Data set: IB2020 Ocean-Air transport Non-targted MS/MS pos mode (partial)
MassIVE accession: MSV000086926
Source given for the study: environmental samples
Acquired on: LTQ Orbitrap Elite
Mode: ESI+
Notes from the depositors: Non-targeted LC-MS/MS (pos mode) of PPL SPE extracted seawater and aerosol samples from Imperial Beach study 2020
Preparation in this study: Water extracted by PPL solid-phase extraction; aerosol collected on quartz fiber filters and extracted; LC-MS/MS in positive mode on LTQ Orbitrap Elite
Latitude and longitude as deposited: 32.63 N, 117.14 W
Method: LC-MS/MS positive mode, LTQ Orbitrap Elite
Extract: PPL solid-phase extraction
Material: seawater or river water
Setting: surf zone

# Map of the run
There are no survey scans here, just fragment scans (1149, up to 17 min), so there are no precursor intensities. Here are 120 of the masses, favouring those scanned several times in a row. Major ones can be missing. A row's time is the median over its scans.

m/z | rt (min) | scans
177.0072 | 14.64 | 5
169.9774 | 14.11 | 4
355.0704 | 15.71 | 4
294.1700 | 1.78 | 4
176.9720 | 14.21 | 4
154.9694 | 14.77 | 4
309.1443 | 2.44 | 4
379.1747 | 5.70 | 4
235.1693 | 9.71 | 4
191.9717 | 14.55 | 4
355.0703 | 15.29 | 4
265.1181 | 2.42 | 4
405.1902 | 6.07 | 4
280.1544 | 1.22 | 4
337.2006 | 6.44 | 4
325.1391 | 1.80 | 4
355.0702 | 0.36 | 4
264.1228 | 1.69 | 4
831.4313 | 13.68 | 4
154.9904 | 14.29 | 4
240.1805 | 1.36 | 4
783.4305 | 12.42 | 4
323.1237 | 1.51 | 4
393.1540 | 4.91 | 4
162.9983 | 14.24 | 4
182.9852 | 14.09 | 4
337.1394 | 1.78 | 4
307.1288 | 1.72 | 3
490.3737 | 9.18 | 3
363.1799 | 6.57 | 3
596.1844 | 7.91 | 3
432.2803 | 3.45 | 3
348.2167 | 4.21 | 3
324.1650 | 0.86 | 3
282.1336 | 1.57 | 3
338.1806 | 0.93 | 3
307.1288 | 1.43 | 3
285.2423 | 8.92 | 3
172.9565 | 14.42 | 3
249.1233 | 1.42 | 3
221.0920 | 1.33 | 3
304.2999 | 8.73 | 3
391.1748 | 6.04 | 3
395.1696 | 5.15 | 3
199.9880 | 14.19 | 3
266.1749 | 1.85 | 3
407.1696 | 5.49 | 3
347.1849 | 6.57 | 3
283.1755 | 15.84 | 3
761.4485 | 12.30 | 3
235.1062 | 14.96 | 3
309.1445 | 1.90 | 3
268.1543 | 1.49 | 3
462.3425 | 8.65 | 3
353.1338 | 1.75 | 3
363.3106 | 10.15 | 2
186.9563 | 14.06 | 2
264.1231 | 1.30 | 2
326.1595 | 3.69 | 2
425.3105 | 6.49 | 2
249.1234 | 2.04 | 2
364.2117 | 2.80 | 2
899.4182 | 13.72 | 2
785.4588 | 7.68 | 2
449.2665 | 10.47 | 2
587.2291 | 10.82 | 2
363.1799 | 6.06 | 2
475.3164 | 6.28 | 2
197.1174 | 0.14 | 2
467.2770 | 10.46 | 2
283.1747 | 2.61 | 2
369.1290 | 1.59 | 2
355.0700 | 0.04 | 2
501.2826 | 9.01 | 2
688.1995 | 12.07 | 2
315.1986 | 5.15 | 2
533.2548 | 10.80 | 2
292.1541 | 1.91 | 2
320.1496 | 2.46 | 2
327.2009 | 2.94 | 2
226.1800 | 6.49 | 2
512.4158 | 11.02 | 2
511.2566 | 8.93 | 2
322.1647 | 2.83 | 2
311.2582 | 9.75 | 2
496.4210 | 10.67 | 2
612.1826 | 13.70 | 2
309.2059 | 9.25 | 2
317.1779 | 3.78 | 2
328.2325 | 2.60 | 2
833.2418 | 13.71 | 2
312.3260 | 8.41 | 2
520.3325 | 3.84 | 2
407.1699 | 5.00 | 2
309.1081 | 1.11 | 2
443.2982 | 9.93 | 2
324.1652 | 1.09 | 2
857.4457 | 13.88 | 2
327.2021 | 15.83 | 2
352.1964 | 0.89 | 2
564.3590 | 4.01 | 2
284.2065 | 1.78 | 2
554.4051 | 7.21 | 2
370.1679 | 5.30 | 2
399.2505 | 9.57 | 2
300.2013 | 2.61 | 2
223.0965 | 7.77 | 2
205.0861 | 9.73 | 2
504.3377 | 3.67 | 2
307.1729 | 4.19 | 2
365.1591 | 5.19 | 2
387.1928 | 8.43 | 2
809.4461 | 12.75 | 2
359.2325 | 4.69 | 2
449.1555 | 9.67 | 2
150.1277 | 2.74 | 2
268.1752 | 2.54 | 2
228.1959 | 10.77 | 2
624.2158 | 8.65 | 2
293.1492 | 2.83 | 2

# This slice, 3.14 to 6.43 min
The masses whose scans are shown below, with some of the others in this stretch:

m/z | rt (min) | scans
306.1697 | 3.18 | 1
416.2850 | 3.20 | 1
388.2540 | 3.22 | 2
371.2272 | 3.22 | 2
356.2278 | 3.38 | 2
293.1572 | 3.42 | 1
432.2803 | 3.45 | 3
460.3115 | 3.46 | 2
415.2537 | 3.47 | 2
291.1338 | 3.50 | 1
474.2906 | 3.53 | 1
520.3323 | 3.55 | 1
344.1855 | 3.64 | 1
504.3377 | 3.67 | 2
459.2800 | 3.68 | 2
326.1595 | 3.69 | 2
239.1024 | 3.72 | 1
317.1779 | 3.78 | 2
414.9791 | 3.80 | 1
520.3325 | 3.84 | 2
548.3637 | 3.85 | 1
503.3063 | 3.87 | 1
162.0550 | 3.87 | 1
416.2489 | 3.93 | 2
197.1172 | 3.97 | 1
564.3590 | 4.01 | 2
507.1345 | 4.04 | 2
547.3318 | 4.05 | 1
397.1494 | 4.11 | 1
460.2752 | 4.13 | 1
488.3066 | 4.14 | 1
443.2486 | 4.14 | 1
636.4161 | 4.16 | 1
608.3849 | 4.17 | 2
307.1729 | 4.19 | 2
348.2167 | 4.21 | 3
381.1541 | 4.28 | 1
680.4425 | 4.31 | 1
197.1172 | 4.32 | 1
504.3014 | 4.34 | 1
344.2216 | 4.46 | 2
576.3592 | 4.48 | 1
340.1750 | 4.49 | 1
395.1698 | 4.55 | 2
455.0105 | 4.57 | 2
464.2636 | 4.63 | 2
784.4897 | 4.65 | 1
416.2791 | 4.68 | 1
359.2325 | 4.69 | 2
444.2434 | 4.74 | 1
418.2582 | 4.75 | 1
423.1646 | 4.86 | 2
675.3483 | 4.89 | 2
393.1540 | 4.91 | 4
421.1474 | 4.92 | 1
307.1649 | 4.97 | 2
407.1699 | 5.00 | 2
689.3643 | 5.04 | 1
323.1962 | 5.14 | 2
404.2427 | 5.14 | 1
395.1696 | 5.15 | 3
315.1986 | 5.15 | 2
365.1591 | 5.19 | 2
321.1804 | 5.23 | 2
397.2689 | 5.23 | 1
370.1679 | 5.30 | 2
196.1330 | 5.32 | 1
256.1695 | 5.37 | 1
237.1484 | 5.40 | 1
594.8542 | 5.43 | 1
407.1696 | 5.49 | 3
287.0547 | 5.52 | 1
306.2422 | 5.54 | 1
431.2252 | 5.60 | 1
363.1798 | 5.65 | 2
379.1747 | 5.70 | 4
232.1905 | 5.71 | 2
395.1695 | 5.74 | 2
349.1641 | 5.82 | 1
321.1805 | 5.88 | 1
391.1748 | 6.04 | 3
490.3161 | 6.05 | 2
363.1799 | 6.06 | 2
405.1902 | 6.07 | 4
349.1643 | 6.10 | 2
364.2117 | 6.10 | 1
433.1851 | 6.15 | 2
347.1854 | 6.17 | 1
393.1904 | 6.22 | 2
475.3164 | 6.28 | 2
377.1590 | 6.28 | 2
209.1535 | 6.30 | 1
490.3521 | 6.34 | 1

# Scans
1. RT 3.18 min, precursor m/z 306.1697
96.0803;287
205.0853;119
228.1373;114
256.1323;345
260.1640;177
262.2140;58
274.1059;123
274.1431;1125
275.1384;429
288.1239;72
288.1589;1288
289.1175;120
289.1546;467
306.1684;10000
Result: C17H24NO4+; most likely C17H23NO4 as [M+H]+. No structure assigned.
Annotated peaks: 96.0803 C6H10N+; 205.0853 C12H13O3+ (loss of C5H11NO); 228.1373 C15H18NO+ (loss of C2H6O3); 256.1323 C16H18NO2+; 260.1640 C16H22NO2+ (loss of CH2O2); 274.1431 C16H20NO3+ (loss of CH4O); 288.1589 C17H22NO3+ (loss of H2O); 306.1684 precursor
Chance of each structure for C17H23NO4 [M+H]+: COC1CC=C2CCN3CCCC4(O)COC(=O)C=C4C23C1, p=0.21; COC1CC=C2CCN3CCCC4(CO)OC(=O)C=C4C23C1, p=0.06; CCC1=CC2CC3(OC(=O)C=C13)C1CCC(C(OC)OC)N21, p=0.04; COC(=O)CCC1CC2=CC(=O)OC23CC1N1CCCCC13 (in silico), p=0.03; not listed, p=0.66

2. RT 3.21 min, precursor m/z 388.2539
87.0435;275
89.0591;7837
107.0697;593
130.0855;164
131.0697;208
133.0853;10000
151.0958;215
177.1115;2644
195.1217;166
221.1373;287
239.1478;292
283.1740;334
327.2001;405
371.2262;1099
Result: Octaethylene glycol, OCCOCCOCCOCCOCCOCCOCCOCCO; C16H34O9, [M+NH4]+. No standard was run.
Annotated peaks: 89.0591 C4H9O2+; 107.0697 C4H11O3+; 133.0853 C6H13O3+; 177.1115 C8H17O4+; 327.2001 C14H31O8+ (loss of C2H7NO); 371.2262 C16H35O9+ (loss of NH3)
Chance of each structure for C16H34O9 [M+NH4]+: Octaethylene glycol, OCCOCCOCCOCCOCCOCCOCCOCCO, p=0.90; not listed, p=0.10

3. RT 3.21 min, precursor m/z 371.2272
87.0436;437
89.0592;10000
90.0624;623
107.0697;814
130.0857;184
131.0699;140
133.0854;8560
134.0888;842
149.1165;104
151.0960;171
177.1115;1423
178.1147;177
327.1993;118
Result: Comes out with scan 2, and together they fit one molecule, C16H34O9, as [M+NH4]+ there and [M+H]+ here. That would make the ion C16H35O9+.
Annotated peaks: 87.0436 C4H7O2+; 89.0592 C4H9O2+; 107.0697 C4H11O3+; 133.0854 C6H13O3+; 177.1115 C8H17O4+ (loss of C8H18O5)

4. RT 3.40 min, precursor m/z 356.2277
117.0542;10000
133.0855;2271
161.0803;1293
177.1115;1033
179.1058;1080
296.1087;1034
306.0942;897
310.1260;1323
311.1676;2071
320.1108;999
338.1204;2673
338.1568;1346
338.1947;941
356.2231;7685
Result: C15H34NO8+; most likely C15H30O8 as [M+NH4]+. No structure assigned.
Annotated peaks: 117.0542 C5H9O3+; 133.0855 C6H13O3+; 161.0803 C7H13O4+; 177.1115 C8H17O4+ (loss of C7H17NO4); 179.1058 C11H15O2+; 356.2231 precursor
Chance of each structure for C15H30O8 [M+NH4]+: CCOCCOCCOCCOCCOCCOCC(=O)OC, p=0.10; CCOC(=O)CCOCCOCCOCCOCCOCCO, p=0.03; not listed, p=0.87

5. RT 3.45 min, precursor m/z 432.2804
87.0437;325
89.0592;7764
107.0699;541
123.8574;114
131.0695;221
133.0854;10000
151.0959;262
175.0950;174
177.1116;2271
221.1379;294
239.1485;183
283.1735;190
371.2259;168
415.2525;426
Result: [M+NH4]+ of C18H38O10, probably Nonaethylene glycol, OCCOCCOCCOCCOCCOCCOCCOCCOCCO.
Annotated peaks: 89.0592 C4H9O2+; 107.0699 C4H11O3+; 133.0854 C6H13O3+; 177.1116 C8H17O4+; 415.2525 C18H39O10+ (loss of NH3)
Chance of each structure for C18H38O10 [M+NH4]+: Nonaethylene glycol, OCCOCCOCCOCCOCCOCCOCCOCCOCCO, p=0.88; not listed, p=0.12

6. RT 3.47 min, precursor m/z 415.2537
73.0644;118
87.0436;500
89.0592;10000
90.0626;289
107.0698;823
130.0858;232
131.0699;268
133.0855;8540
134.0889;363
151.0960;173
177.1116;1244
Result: Appears at about the same time as scan 5, and the two masses fit one molecule, C18H38O10, as [M+NH4]+ there and [M+H]+ here. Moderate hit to Nonaethylene glycol, OCCOCCOCCOCCOCCOCCOCCOCCOCCO; C18H38O10 as [M+H]+. The formula is firmer than the structure.
Annotated peaks: 87.0436 C4H7O2+; 89.0592 C4H9O2+; 107.0698 C4H11O3+; 131.0699 C6H11O3+; 133.0855 C6H13O3+; 177.1116 C8H17O4+

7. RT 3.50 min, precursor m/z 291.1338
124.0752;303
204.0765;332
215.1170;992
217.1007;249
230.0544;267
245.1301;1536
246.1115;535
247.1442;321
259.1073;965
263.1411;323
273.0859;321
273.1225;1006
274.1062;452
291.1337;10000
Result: Ion formula C15H19N2O4+; adduct and structure open. A better scan would help confirm this.
Annotated peaks: 124.0752 C7H10NO+ (loss of C8H9NO3); 204.0765 C12H12O3+•; 215.1170 C13H15N2O+ (loss of C2H4O3); 246.1115 C14H16NO3+ (loss of CH3NO); 259.1073 C14H15N2O3+ (loss of CH4O); 273.1225 C15H17N2O3+ (loss of H2O); 274.1062 C15H16NO4+ (loss of NH3); 291.1337 precursor

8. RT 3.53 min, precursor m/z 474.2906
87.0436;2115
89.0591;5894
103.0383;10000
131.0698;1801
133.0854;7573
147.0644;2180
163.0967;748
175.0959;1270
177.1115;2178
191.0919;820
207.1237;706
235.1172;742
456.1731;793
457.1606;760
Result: C20H44NO11+; most likely C20H40O11 as [M+NH4]+. No structure assigned.
Annotated peaks: 87.0436 C4H7O2+; 89.0591 C4H9O2+; 103.0383 C4H7O3+; 131.0698 C6H11O3+; 133.0854 C6H13O3+; 147.0644 C6H11O4+; 163.0967 C7H15O4+; 175.0959 C8H15O4+; 177.1115 C8H17O4+; 235.1172 C10H19O6+
Chance of each structure for C20H40O11 [M+NH4]+: CCOC(=O)COCCOCCOCCOCCOCCOCCOCCOCCO (in silico), p=0.19; not listed, p=0.81

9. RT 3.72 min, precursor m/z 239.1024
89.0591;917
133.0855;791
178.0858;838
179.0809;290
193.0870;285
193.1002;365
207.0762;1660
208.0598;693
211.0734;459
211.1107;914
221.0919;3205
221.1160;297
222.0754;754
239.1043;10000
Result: Neutral losses: NH3 to 222.0754, H2O to 221.0919, CH5N to 208.0598, CH4O to 207.0762. Formula candidates: C11H15N2O4+, score 0.93. If right, neutral C11H14N2O4, [M+H]+. If C11H15N2O4+: fragment formulas: 222.0754 C11H12NO4+, 221.0919 C11H13N2O3+, 208.0598 C10H10NO4+, 207.0762 C10H11N2O3+, 179.0809 C9H11N2O2+, 178.0858 C10H12NO2+, 89.0591 C4H9O2+. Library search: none.

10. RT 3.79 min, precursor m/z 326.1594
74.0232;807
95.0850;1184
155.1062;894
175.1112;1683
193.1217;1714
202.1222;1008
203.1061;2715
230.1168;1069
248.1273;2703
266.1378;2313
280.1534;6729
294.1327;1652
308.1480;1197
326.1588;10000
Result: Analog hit: 3-Pyrrolidineacetic acid, 2-carboxy-4-[(1Z,3E,5R)-5-carboxy-1-methyl-1,3-hexadien-1-yl]-, (2S,3S,4S)- | CC(=CC=CC(C)C(=O)O)C1CNC(C(=O)O)C1CC(=O)O | [M+H]+ | delta +14.0157 | +CH2. Likely C16H23NO6, observed as [M+H]+. The scaffold is a hypothesis.
Annotated peaks: 95.0850 C7H11+; 155.1062 C9H15O2+ (loss of C7H9NO4); 175.1112 C12H15O+ (loss of C4H9NO5); 193.1217 C12H17O2+ (loss of C4H7NO4); 202.1222 C13H16NO+ (loss of C3H8O5); 203.1061 C13H15O2+ (loss of C3H9NO4); 230.1168 C14H16NO2+; 248.1273 C14H18NO3+ (loss of C2H6O3); 266.1378 C14H20NO4+ (loss of C2H4O2); 280.1534 C15H22NO4+ (loss of CH2O2); 294.1327 C15H20NO5+ (loss of CH4O); 308.1480 C16H22NO5+ (loss of H2O); 326.1588 precursor

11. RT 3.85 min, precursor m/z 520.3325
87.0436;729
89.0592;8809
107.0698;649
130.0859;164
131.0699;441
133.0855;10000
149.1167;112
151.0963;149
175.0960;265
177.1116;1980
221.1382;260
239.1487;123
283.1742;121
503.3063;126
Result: Neutral formula C22H46O12 ([M+NH4]+); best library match undecaethylene glycol, SMILES C(O)COCCOCCOCCOCCOCCOCCOCCOCCOCCOCCO.
Annotated peaks: 87.0436 C4H7O2+; 89.0592 C4H9O2+; 131.0699 C6H11O3+; 133.0855 C6H13O3+; 175.0960 C8H15O4+; 177.1116 C8H17O4+; 221.1382 C10H21O5+

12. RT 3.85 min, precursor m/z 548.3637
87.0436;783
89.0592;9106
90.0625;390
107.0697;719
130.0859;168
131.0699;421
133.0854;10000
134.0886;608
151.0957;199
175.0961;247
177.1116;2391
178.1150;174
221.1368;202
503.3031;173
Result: C24H54NO12+; most likely C24H50O12 as [M+NH4]+. No structure assigned.
Annotated peaks: 87.0436 C4H7O2+; 89.0592 C4H9O2+; 107.0697 C4H11O3+; 131.0699 C6H11O3+; 133.0854 C6H13O3+; 177.1116 C8H17O4+
Chance of each structure for C24H50O12 [M+NH4]+: CCOCCOCCOCCOCCOCCOCCOCCOCCOCCOCCOCCO (in silico), p=0.13; not listed, p=0.87

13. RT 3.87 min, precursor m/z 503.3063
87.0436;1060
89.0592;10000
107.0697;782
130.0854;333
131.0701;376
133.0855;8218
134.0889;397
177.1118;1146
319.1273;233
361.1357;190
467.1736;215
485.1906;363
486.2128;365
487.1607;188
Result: Appears at about the same time as scan 11, and the two masses fit one molecule, C22H46O12, as [M+NH4]+ there and [M+H]+ here. undecaethylene glycol, C22H46O12, [M+H]+, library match (level 2). SMILES OCCOCCOCCOCCOCCOCCOCCOCCOCCOCCOCCO.
Annotated peaks: 87.0436 C4H7O2+; 89.0592 C4H9O2+; 107.0697 C4H11O3+; 131.0701 C6H11O3+; 133.0855 C6H13O3+; 177.1118 C8H17O4+

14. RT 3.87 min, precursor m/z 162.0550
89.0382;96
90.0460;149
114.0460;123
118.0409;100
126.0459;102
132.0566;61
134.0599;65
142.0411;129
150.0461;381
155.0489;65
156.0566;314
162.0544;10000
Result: Ion formula C9H8NO2+; adduct and structure open.

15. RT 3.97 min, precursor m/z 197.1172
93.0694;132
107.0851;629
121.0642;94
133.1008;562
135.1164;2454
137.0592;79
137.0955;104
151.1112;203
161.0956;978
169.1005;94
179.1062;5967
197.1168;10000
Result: [M+H]+, C11H16O3, CC1(C)CC(O)CC2(C)OC(=O)C=C12, Loliolide [level 2].
Annotated peaks: 93.0694 C7H9+ (loss of C4H8O3); 107.0851 C8H11+ (loss of C3H6O3); 121.0642 C8H9O+ (loss of C3H8O2); 133.1008 C10H13+ (loss of CH2O2 + H2O); 135.1164 C10H15+ (loss of CH2O3); 137.0592 C8H9O2+ (loss of C3H8O); 137.0955 C9H13O+ (loss of C2H4O2); 151.1112 C10H15O+ (loss of CH2O2); 161.0956 C11H13O+ (loss of 2 H2O); 179.1062 C11H15O2+ (loss of H2O); 197.1168 precursor

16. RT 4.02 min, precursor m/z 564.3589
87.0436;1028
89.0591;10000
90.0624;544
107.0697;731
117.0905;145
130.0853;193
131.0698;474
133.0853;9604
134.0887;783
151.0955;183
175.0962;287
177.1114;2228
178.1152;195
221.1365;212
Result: Tentative: dodecaethylene glycol (C24H50O13, [M+NH4]+), OCCOCCOCCOCCOCCOCCOCCOCCOCCOCCOCCOCCO, or a close isomer.
Annotated peaks: 87.0436 C4H7O2+; 89.0591 C4H9O2+; 117.0905 C6H13O2+; 131.0698 C6H11O3+; 133.0853 C6H13O3+; 175.0962 C8H15O4+; 177.1114 C8H17O4+; 221.1365 C10H21O5+

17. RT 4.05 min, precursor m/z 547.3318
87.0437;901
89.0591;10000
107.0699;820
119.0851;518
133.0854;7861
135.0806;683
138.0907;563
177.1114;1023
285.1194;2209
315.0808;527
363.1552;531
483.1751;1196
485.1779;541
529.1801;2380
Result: Comes out with scan 16, and the two masses fit one molecule, C24H50O13, as [M+NH4]+ there and [M+H]+ here. [M+H]+ of C24H50O13, probably dodecaethylene glycol, OCCOCCOCCOCCOCCOCCOCCOCCOCCOCCOCCOCCO. Likely class: Organooxygen compounds.
Annotated peaks: 87.0437 C4H7O2+; 89.0591 C4H9O2+; 107.0699 C4H11O3+; 119.0851 C9H11+; 133.0854 C6H13O3+; 135.0806 C9H11O+; 177.1114 C8H17O4+
Chance of each structure for C24H50O13 [M+H]+: dodecaethylene glycol, OCCOCCOCCOCCOCCOCCOCCOCCOCCOCCOCCOCCO, p=0.78; not listed, p=0.22

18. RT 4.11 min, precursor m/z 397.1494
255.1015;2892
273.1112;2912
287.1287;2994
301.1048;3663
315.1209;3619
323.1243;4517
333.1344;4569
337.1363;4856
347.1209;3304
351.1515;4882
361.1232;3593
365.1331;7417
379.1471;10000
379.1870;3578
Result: Ion formula probably C19H25O9+.

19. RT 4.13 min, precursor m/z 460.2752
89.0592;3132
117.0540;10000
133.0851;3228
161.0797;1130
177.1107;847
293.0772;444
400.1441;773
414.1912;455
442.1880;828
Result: [M+NH4]+ of C19H38O11, probably COC(=O)COCCOCCOCCOCCOCCOCCOCCOCCO.
Annotated peaks: 89.0592 C4H9O2+; 117.0540 C5H9O3+; 133.0851 C6H13O3+; 161.0797 C7H13O4+; 177.1107 C8H17O4+
Chance of each structure for C19H38O11 [M+NH4]+: COC(=O)COCCOCCOCCOCCOCCOCCOCCOCCO, p=0.73; O=C(O)CCOCCOCCOCCOCCOCCOCCOCCOCCO, p=0.05; not listed, p=0.22

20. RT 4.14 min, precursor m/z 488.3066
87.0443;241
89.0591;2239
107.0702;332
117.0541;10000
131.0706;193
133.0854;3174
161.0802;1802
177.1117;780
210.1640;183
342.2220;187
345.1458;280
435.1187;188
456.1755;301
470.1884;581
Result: C21H46NO11+; most likely C21H42O11 as [M+NH4]+. No structure assigned. Likely class: Carboxylic acids and derivatives.
Annotated peaks: 89.0591 C4H9O2+; 117.0541 C5H9O3+; 133.0854 C6H13O3+; 161.0802 C7H13O4+; 177.1117 C8H17O4+
Chance of each structure for C21H42O11 [M+NH4]+: CCOCCOCCOCCOCCOCCOCCOCCOCCOCC(=O)OC, p=0.40; CCOC(=O)CCOCCOCCOCCOCCOCCOCCOCCOCCO, p=0.25; not listed, p=0.35

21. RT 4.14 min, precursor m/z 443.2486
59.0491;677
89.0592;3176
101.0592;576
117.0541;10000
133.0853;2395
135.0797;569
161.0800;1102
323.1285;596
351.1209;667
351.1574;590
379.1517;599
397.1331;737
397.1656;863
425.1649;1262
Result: Appears at about the same time as scan 19, and together they fit one molecule, C19H38O11, as [M+NH4]+ there and [M+H]+ here. That would make the ion C19H39O11+.
Annotated peaks: 59.0491 C3H7O+; 89.0592 C4H9O2+; 101.0592 C5H9O2+; 117.0541 C5H9O3+; 133.0853 C6H13O3+; 135.0797 C9H11O+; 161.0800 C7H13O4+
Chance of each structure for C19H38O11 [M+H]+: COC(=O)COCCOCCOCCOCCOCCOCCOCCOCCO, p=0.35; O=C(O)CCOCCOCCOCCOCCOCCOCCOCCOCCO, p=0.16; not listed, p=0.49

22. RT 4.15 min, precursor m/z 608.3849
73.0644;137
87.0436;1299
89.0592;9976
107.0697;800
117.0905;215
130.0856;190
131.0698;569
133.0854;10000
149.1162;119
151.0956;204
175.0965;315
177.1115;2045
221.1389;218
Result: C26H54O14, [M+NH4]+: HO-PEG13-OH or an isomer (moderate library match). OCCOCCOCCOCCOCCOCCOCCOCCOCCOCCOCCOCCOCCO.
Annotated peaks: 73.0644 C4H9O+; 87.0436 C4H7O2+; 89.0592 C4H9O2+; 117.0905 C6H13O2+; 133.0854 C6H13O3+; 177.1115 C8H17O4+

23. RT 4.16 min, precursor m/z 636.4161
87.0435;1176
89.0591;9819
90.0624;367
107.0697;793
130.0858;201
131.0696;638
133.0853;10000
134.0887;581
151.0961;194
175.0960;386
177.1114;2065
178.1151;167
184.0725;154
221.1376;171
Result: C28H62NO14+; most likely C28H58O14 as [M+NH4]+. No structure assigned.
Annotated peaks: 87.0435 C4H7O2+; 89.0591 C4H9O2+; 107.0697 C4H11O3+; 131.0696 C6H11O3+; 133.0853 C6H13O3+; 177.1114 C8H17O4+
Chance of each structure for C28H58O14 [M+NH4]+: CCOCCOCCOCCOCCOCCOCCOCCOCCOCCOCCOCCOCCOCCO, p=0.19; OCCOCCOCCOCCOCCOCCOCCCCOCCOCCOCCOCCOCCOCCO (in silico), p=0.13; not listed, p=0.68

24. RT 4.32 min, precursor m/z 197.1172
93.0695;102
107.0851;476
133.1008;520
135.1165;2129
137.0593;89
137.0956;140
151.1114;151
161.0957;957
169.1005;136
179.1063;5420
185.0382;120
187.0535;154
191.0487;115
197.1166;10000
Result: [M+H]+, C11H16O3, CC1(C)CC(O)CC2(C)OC(=O)C=C12, Loliolide [level 2].
Annotated peaks: 93.0695 C7H9+ (loss of C4H8O3); 107.0851 C8H11+ (loss of C3H6O3); 133.1008 C10H13+ (loss of CH2O2 + H2O); 135.1165 C10H15+ (loss of CH2O3); 137.0593 C8H9O2+ (loss of C3H8O); 137.0956 C9H13O+ (loss of C2H4O2); 151.1114 C10H15O+ (loss of CH2O2); 161.0957 C11H13O+ (loss of 2 H2O); 179.1063 C11H15O2+ (loss of H2O); 197.1166 precursor

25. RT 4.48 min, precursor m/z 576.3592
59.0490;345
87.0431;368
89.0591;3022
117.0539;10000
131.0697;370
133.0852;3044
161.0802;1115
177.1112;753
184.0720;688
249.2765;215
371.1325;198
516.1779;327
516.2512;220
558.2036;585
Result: C25H54NO13+; most likely C25H50O13 as [M+NH4]+. No structure assigned.
Annotated peaks: 89.0591 C4H9O2+; 117.0539 C5H9O3+; 133.0852 C6H13O3+; 161.0802 C7H13O4+; 177.1112 C8H17O4+
Chance of each structure for C25H50O13 [M+NH4]+: CCOCCOCCOCCOCCOCCOCCOCCOCCOCCOCCOCC(=O)OC, p=0.29; CCOC(=O)CCOCCOCCOCCOCCOCCOCCOCCOCCOCCOCCO, p=0.06; not listed, p=0.65

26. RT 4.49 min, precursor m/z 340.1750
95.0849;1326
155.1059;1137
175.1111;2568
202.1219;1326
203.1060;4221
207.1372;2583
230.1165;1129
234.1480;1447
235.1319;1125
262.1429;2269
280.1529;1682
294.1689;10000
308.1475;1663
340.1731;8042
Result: C17H26NO6+; most likely C17H25NO6 as [M+H]+. No structure assigned. Likely class: Carboxylic acids and derivatives.
Annotated peaks: 95.0849 C7H11+; 155.1059 C9H15O2+ (loss of C8H11NO4); 175.1111 C12H15O+ (loss of C5H11NO5); 202.1219 C13H16NO+ (loss of C4H10O5); 203.1060 C13H15O2+ (loss of C4H11NO4); 207.1372 C13H19O2+ (loss of C4H7NO4); 230.1165 C14H16NO2+; 234.1480 C14H20NO2+ (loss of C3H6O4); 235.1319 C14H19O3+ (loss of C3H7NO3); 262.1429 C15H20NO3+ (loss of C2H6O3); 280.1529 C15H22NO4+ (loss of C2H4O2); 294.1689 C16H24NO4+ (loss of CH2O2); 308.1475 C16H22NO5+ (loss of CH4O); 340.1731 precursor

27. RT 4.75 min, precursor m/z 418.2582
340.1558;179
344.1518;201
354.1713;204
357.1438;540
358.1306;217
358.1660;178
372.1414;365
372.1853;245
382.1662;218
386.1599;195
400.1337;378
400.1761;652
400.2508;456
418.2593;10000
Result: Ion formula probably C24H36NO5+. A better scan would help confirm this.

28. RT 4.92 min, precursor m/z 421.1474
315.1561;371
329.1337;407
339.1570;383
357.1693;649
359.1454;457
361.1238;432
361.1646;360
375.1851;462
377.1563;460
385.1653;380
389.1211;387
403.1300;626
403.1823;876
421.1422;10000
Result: Neutral losses: CO2 to 377.1563, C2H4O2 to 361.1238. Formula: undetermined. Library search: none.

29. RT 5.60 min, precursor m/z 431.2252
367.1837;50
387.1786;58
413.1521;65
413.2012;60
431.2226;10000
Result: Ion formula probably C19H36NaO9+. This ion alone may not settle the call.

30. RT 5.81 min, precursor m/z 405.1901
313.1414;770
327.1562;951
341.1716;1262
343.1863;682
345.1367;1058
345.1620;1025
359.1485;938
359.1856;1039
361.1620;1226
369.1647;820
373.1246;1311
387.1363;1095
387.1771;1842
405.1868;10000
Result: Ion formula C22H29O7+; adduct and structure open.

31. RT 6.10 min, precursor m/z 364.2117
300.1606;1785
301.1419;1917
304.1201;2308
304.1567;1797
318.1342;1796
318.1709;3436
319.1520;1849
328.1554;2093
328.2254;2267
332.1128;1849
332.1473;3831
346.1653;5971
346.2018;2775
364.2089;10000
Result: Ion formula probably C20H30NO5+.

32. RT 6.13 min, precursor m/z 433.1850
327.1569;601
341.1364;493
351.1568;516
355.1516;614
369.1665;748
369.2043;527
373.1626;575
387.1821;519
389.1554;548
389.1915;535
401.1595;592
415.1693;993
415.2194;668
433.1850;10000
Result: Ion formula probably C23H29O8+.

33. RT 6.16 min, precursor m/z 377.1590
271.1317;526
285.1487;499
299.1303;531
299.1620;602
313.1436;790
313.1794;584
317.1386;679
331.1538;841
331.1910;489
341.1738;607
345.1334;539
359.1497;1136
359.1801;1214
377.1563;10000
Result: C20H25O7+; most likely C20H24O7 as [M+H]+. No structure assigned.

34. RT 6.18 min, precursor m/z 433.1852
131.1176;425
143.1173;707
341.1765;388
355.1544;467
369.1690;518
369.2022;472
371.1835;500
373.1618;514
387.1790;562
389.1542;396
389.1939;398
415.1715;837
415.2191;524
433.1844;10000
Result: Ion formula C23H29O8+; adduct and structure open.

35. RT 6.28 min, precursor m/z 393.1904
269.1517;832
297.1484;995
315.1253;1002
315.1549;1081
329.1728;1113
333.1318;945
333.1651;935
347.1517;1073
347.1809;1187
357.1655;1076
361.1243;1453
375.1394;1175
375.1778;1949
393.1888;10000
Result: Ion formula C21H29O7+; adduct and structure open. A better scan would help confirm this.

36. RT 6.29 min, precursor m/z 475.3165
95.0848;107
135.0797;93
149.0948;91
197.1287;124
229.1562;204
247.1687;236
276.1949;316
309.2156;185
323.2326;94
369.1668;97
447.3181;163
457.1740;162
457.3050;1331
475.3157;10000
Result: Ion formula probably C27H43N2O5+.
Annotated peaks: 95.0848 C7H11+; 135.0797 C9H11O+; 149.0948 C10H13O+; 247.1687 C16H23O2+; 276.1949 C17H26NO2+ (loss of C10H17NO3); 309.2156 C17H29N2O3+ (loss of C10H14O2); 323.2326 C18H31N2O3+ (loss of C9H12O2); 457.3050 C27H41N2O4+ (loss of H2O); 475.3157 precursor

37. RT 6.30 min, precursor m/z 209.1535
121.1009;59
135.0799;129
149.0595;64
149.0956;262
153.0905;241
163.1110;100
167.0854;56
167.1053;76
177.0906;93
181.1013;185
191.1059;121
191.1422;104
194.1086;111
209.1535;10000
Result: C13H21O2+; most likely C13H20O2 as [M+H]+. No structure assigned.
Annotated peaks: 121.1009 C9H13+ (loss of C4H8O2); 135.0799 C9H11O+ (loss of C4H10O); 149.0956 C10H13O+ (loss of C3H8O); 153.0905 C9H13O2+ (loss of C4H8); 163.1110 C11H15O+ (loss of C2H6O); 167.1053 C10H15O2+ (loss of C3H6); 191.1422 C13H19O+ (loss of H2O); 209.1535 precursor

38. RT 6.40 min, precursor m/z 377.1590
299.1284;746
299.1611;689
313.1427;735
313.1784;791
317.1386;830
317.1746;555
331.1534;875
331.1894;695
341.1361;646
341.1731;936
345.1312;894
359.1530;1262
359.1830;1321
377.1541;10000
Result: Neutral losses: CH4O to 345.1312, 2 H2O to 341.1361, CH2O2 to 331.1534, CH2O2 + H2O to 313.1427. Formula: undetermined. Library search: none.

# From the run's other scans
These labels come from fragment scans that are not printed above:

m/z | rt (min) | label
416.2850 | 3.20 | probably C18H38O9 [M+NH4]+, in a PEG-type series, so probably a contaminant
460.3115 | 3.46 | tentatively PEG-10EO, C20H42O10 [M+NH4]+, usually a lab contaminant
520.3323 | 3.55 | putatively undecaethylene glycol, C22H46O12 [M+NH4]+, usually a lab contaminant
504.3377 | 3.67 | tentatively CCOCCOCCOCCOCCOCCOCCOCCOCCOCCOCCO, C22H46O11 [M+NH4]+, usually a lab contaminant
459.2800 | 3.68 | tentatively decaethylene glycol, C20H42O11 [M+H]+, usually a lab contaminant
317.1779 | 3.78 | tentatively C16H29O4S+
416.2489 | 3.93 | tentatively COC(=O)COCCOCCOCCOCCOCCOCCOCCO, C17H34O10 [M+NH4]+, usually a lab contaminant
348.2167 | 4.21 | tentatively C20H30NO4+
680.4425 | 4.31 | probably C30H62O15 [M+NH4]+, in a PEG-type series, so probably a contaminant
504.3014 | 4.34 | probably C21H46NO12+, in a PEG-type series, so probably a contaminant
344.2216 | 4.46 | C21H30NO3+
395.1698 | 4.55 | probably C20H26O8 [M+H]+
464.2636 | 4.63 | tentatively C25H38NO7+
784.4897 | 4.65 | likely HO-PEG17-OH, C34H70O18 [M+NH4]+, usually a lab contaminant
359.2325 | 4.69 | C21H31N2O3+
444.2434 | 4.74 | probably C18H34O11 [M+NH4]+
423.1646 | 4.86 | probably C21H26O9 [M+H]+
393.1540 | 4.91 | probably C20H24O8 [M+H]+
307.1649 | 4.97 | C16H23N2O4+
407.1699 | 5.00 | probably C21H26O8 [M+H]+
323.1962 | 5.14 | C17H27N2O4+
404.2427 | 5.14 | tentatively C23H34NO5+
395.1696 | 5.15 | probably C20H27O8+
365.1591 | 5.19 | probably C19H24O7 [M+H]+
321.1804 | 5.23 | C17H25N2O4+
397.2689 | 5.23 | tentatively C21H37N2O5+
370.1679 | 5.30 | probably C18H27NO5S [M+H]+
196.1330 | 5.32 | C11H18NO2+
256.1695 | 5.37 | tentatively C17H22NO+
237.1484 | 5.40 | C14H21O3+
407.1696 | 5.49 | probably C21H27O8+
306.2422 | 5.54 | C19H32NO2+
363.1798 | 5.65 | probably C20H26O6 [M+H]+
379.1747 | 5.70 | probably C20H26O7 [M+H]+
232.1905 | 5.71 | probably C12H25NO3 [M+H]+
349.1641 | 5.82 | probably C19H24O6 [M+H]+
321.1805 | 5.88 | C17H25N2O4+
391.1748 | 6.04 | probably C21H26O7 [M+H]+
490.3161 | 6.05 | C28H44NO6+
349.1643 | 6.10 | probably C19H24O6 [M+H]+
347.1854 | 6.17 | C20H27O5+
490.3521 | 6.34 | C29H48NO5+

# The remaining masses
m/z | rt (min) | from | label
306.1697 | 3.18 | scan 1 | probably C17H23NO4 [M+H]+
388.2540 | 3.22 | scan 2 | Octaethylene glycol, C16H34O9 [M+NH4]+, usually a lab contaminant
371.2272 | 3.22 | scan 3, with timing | probably [M+H]+ of the molecule that gives 388.2540 (Octaethylene glycol), usually a lab contaminant
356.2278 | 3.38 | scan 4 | probably C15H30O8 [M+NH4]+
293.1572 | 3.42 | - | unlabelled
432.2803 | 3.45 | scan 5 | likely Nonaethylene glycol, C18H38O10 [M+NH4]+, usually a lab contaminant
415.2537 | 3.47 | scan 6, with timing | probably [M+H]+ of the molecule that gives 432.2803 (likely Nonaethylene glycol), usually a lab contaminant
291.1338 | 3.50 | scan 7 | probably C15H19N2O4+
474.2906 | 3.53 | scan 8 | probably C20H40O11 [M+NH4]+, in a PEG-type series, so probably a contaminant
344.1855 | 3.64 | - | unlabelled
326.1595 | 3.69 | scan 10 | probably C16H23NO6 [M+H]+
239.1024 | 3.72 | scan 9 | unlabelled
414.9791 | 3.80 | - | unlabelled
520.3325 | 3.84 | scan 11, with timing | probably [M+NH4]+ of the molecule that gives 503.3063 (putatively undecaethylene glycol), usually a lab contaminant
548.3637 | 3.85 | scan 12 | probably C24H50O12 [M+NH4]+, in a PEG-type series, so probably a contaminant
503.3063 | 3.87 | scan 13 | putatively undecaethylene glycol, C22H46O12 [M+H]+, usually a lab contaminant
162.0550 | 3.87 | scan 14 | probably C9H8NO2+
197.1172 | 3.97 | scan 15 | putatively Loliolide, C11H16O3 [M+H]+
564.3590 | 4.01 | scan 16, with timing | probably [M+NH4]+ of the molecule that gives 547.3318 (likely dodecaethylene glycol), usually a lab contaminant
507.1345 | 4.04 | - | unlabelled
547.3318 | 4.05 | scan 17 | likely dodecaethylene glycol, C24H50O13 [M+H]+, usually a lab contaminant
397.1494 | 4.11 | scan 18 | tentatively C19H25O9+
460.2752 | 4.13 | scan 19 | likely COC(=O)COCCOCCOCCOCCOCCOCCOCCOCCO, C19H38O11 [M+NH4]+, usually a lab contaminant
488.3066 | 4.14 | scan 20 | probably C21H42O11 [M+NH4]+
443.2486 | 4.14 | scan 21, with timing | probably [M+H]+ of the molecule that gives 460.2752 (likely COC(=O)COCCOCCOCCOCCOCCOCCOCCOCCO), usually a lab contaminant
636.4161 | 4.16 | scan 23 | probably C28H58O14 [M+NH4]+, in a PEG-type series, so probably a contaminant
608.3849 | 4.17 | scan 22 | tentatively HO-PEG13-OH or an isomer, C26H54O14 [M+NH4]+, usually a lab contaminant
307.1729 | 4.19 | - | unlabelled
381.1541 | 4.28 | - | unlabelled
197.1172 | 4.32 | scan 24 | putatively Loliolide, C11H16O3 [M+H]+
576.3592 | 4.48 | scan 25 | probably C25H50O13 [M+NH4]+
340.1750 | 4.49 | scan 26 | probably C17H25NO6 [M+H]+
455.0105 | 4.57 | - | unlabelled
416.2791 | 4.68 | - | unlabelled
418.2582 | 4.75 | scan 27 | tentatively C24H36NO5+
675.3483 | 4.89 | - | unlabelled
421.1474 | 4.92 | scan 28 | unlabelled
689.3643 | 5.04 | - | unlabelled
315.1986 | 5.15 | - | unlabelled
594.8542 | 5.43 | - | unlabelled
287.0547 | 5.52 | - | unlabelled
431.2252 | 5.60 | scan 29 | tentatively C19H36NaO9+
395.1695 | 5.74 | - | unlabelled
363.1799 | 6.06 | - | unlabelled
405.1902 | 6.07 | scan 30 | probably C22H29O7+
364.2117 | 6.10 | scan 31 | tentatively C20H30NO5+
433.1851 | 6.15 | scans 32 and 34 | tentatively C23H29O8+
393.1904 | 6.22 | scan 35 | probably C21H29O7+
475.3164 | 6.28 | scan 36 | tentatively C27H43N2O5+
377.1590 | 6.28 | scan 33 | probably C20H24O7 [M+H]+
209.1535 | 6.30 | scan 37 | probably C13H20O2 [M+H]+

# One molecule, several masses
- At 3.22 min, 2 masses probably come from one molecule, Octaethylene glycol (C16H34O9), usually a lab contaminant: 388.2540 [M+NH4]+ and 371.2272 [M+H]+.
- At 3.45 min, 2 masses probably come from one molecule, likely Nonaethylene glycol (C18H38O10), usually a lab contaminant: 432.2803 [M+NH4]+ and 415.2537 [M+H]+.
- At 3.87 min, 2 masses probably come from one molecule, putatively undecaethylene glycol (C22H46O12), usually a lab contaminant: 503.3063 [M+H]+ and 520.3325 [M+NH4]+.
- At 4.05 min, 2 masses probably come from one molecule, likely dodecaethylene glycol (C24H50O13), usually a lab contaminant: 547.3318 [M+H]+ and 564.3590 [M+NH4]+.
- At 4.13 min, 2 masses probably come from one molecule, likely COC(=O)COCCOCCOCCOCCOCCOCCOCCOCCO (C19H38O11), usually a lab contaminant: 460.2752 [M+NH4]+ and 443.2486 [M+H]+.